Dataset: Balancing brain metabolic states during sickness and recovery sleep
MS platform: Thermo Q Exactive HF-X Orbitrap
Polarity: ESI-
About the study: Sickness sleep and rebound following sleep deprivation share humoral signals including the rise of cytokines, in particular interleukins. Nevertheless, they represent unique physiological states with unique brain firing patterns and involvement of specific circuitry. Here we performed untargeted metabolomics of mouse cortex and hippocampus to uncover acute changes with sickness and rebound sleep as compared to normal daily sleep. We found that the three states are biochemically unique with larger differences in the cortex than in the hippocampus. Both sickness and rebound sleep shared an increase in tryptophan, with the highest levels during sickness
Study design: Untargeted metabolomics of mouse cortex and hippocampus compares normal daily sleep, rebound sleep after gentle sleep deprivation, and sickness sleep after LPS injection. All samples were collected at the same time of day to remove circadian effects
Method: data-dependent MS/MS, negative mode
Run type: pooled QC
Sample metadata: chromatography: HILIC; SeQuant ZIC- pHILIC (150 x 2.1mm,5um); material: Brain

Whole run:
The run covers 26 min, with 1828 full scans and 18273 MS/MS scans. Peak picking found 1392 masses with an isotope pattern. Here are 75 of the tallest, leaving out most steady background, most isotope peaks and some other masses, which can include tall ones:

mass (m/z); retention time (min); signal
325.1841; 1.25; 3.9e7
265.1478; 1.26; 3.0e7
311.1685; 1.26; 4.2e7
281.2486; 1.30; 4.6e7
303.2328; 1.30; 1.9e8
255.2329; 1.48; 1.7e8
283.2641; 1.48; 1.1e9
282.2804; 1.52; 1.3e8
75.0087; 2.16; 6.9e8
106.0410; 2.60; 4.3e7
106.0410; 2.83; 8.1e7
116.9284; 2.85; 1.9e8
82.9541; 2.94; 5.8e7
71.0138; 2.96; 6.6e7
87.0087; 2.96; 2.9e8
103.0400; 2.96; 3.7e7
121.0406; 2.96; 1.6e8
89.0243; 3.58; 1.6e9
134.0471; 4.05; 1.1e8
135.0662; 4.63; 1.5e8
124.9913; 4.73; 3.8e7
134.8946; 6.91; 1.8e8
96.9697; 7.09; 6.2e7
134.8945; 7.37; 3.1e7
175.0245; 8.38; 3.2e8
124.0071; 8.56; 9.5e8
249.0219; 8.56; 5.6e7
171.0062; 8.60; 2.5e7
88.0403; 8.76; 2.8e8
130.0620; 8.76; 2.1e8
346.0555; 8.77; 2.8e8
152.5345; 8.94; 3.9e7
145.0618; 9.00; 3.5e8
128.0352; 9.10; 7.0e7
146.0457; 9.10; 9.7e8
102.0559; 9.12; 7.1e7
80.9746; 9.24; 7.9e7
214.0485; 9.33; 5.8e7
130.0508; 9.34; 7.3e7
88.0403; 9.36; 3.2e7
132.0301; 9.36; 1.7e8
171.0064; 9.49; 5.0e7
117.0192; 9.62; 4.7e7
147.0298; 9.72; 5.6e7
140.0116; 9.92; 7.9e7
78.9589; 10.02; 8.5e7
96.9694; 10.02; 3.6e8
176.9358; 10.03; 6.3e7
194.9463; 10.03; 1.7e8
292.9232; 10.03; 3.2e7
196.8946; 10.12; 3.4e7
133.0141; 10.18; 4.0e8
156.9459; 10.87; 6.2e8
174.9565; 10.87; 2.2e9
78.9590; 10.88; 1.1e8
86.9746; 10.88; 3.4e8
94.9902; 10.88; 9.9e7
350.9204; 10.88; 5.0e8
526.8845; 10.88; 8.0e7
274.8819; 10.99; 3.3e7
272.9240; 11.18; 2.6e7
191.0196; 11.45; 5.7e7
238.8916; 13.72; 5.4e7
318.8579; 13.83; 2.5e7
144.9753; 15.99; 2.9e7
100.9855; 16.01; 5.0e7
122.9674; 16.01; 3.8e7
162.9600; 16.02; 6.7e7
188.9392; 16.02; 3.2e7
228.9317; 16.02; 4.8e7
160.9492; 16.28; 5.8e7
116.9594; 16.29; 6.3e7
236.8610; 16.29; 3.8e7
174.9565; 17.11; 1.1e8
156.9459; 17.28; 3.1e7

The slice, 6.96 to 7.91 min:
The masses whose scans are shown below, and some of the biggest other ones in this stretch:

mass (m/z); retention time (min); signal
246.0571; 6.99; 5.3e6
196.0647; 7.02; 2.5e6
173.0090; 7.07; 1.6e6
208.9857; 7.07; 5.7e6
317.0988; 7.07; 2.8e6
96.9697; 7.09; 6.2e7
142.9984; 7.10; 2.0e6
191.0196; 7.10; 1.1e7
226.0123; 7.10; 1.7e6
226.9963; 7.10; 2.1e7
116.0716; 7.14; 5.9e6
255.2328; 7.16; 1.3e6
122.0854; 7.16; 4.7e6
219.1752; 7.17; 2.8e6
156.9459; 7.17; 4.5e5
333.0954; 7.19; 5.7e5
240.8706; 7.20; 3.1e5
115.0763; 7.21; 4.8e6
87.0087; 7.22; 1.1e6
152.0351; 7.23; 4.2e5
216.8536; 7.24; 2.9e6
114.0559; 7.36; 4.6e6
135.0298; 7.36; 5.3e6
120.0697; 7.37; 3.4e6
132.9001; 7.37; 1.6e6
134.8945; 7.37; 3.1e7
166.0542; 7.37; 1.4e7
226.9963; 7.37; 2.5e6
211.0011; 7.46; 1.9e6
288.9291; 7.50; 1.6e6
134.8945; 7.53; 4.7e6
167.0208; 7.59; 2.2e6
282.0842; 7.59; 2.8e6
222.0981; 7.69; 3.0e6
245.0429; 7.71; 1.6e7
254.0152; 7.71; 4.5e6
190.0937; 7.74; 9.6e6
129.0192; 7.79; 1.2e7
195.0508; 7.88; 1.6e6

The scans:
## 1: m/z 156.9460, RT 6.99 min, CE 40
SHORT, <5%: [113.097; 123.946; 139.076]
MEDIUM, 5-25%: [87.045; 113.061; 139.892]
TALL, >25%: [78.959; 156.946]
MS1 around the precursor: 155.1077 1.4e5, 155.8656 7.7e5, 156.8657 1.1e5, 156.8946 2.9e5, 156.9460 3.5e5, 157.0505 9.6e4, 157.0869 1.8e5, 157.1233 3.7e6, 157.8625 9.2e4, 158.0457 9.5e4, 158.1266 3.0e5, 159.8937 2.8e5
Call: Reads as inorganic or metal-containing ion. The spectrum may be mixed.

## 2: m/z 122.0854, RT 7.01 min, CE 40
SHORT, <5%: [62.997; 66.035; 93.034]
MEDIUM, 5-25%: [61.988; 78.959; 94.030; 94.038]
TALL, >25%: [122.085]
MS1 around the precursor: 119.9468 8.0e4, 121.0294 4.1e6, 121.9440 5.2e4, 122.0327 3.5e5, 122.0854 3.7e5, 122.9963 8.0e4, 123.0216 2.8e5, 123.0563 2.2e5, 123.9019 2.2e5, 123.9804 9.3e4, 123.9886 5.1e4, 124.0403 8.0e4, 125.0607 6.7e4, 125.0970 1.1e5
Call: Unknown. The spectrum may be mixed.

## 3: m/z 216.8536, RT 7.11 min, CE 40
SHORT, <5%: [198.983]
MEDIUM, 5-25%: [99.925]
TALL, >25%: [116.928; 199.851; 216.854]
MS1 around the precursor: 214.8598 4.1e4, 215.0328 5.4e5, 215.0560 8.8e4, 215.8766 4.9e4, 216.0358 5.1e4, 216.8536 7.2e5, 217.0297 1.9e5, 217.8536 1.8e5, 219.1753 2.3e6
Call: Reads as inorganic or metal-containing ion.

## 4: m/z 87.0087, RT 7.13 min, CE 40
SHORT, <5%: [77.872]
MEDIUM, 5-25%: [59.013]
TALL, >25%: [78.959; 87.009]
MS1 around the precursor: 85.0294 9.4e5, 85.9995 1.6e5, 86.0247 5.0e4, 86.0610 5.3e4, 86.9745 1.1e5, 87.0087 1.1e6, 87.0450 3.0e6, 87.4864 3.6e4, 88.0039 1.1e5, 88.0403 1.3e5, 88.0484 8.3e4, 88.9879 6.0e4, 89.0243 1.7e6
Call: C3H3O3-; most likely C3H4O3 as [M-H]-. No structure assigned. The spectrum may be mixed.

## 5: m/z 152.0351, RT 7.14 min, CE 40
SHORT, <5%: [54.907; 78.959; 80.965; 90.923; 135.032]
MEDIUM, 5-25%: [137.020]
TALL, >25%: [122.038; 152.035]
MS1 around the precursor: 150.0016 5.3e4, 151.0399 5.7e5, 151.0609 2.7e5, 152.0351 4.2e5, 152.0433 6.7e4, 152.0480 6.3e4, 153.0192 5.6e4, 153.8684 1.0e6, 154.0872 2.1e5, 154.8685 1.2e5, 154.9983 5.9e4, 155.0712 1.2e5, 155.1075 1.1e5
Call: Ion formula C7H6NO3-; adduct and structure open. A better scan would help confirm this.

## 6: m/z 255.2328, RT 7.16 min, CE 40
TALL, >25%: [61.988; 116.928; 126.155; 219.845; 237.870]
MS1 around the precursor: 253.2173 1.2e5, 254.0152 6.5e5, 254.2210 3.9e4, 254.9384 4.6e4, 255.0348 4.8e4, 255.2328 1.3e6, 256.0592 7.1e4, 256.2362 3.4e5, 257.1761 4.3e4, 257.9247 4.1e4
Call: Ion formula C16H31O2-; adduct and structure open. Some main peaks are unassigned, so the spectrum may be mixed.

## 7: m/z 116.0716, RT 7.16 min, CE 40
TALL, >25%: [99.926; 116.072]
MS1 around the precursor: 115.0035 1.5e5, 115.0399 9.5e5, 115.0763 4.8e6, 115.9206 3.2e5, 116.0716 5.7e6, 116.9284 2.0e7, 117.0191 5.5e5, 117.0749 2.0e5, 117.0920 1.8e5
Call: Ion formula C5H10NO2-; adduct and structure open. A better scan would help confirm this.

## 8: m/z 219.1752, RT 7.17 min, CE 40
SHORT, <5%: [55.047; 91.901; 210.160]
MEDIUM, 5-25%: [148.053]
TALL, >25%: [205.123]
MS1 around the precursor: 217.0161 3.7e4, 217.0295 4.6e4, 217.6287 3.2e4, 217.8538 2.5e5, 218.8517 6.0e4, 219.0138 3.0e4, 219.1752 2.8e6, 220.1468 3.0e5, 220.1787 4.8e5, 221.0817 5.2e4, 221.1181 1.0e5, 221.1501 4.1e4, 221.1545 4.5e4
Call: Tentative composition C15H23O-. Some main peaks are unassigned, so the spectrum may be mixed.

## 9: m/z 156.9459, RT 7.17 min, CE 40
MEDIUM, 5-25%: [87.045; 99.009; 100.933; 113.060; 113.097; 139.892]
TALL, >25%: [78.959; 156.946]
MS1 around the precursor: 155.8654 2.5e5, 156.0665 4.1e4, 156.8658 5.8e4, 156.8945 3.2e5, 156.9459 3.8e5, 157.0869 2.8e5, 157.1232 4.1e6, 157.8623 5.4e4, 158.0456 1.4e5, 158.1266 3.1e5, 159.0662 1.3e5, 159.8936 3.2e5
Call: Reads as inorganic or metal-containing ion. The spectrum may be mixed.

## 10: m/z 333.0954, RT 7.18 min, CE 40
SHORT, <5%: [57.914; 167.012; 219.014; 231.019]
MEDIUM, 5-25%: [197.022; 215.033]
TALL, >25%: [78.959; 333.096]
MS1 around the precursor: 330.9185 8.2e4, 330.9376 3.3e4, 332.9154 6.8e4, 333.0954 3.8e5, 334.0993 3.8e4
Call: Ion formula C10H22O10P-; adduct and structure open. Class: Organic phosphoric acids and derivatives.

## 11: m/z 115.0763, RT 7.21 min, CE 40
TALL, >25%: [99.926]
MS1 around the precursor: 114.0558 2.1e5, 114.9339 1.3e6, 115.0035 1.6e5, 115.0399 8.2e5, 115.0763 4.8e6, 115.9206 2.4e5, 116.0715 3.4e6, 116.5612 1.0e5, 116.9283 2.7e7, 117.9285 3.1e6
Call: Ion formula C6H11O2-; adduct and structure open. Possibly formed in the source. Some main peaks are unassigned, so the spectrum may be mixed.

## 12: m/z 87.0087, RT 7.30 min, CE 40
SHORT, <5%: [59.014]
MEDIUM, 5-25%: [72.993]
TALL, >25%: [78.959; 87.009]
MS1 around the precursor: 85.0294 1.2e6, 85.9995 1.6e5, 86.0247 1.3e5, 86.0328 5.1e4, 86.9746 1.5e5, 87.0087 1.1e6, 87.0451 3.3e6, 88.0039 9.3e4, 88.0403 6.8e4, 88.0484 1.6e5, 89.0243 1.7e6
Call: Peaks explained: 72.993 C2HO3-, 59.014 C2H3O2-. C3H3O3-; most likely C3H4O3 as [M-H]-. No structure assigned. The spectrum may be mixed.

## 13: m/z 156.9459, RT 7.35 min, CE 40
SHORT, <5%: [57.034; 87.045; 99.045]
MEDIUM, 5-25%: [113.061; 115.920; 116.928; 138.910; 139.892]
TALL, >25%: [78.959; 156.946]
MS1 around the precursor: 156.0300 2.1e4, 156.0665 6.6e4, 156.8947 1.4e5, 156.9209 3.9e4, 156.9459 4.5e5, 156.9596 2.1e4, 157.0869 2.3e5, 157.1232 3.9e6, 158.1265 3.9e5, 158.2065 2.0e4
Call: Reads as inorganic or metal-containing ion. The spectrum may be mixed.

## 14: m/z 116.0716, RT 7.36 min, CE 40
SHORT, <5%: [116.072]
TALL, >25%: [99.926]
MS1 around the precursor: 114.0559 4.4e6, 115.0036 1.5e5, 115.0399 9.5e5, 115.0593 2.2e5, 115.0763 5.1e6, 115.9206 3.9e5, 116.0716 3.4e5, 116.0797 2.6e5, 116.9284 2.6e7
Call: Ion formula C5H10NO2-; adduct and structure open. A better scan would help confirm this. Some main peaks are unassigned, so the spectrum may be mixed. The spectrum may be mixed.

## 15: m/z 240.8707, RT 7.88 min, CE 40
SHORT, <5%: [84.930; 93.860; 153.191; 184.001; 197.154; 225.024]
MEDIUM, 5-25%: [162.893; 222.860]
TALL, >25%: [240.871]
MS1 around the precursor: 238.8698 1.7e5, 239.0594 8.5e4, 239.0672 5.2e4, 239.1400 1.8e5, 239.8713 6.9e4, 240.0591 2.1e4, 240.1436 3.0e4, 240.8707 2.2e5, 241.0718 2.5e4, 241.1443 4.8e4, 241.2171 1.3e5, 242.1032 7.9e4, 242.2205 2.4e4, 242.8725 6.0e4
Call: Reads as inorganic or metal-containing ion.

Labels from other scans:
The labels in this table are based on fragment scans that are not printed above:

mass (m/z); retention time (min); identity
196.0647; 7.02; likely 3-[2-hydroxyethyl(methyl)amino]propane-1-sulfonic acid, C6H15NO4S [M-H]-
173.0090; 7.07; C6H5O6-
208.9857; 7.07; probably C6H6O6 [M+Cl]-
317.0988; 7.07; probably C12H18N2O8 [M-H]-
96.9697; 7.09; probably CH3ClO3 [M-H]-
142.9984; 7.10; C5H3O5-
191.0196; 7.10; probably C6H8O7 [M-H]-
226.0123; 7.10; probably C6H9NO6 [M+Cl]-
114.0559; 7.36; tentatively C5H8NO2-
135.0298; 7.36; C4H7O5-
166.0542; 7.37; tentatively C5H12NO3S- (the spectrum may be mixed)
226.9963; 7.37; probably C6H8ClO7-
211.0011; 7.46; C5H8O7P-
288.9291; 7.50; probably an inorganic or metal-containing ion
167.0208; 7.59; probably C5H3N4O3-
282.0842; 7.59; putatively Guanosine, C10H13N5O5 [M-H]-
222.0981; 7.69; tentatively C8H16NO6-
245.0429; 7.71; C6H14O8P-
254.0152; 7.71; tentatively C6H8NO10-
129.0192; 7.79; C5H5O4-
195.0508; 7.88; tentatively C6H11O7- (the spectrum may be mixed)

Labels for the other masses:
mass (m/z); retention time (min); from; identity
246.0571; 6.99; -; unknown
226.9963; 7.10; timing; probably [M+Cl]- of the molecule that gives 191.0196 (C6H8O7)
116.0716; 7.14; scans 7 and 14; probably C5H10NO2-
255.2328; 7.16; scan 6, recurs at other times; probably C16H31O2- (the spectrum may be mixed) (perhaps background, or a peak's tail)
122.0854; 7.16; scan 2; unknown
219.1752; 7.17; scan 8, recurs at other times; tentatively C15H23O- (the spectrum may be mixed) (perhaps background, or a peak's tail)
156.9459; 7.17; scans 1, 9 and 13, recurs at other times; probably an inorganic or metal-containing ion (perhaps background, or a peak's tail)
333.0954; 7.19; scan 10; C10H22O10P-
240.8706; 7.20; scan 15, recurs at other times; probably an inorganic or metal-containing ion (perhaps background, or a peak's tail)
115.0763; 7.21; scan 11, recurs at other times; probably C6H11O2- (the spectrum may be mixed) (perhaps background, or a peak's tail)
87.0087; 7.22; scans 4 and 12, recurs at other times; probably C3H4O3 [M-H]- (the spectrum may be mixed) (perhaps background, or a peak's tail)
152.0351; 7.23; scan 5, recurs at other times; probably C7H6NO3- (perhaps background, or a peak's tail)
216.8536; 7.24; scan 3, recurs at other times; probably an inorganic or metal-containing ion (perhaps background, or a peak's tail)
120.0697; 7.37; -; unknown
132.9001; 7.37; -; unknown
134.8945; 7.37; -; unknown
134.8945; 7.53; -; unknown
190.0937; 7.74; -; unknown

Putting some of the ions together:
- At 7.10 min, 2 masses probably come from one molecule, C6H8O7: 191.0196 [M-H]- and 226.9963 [M+Cl]-.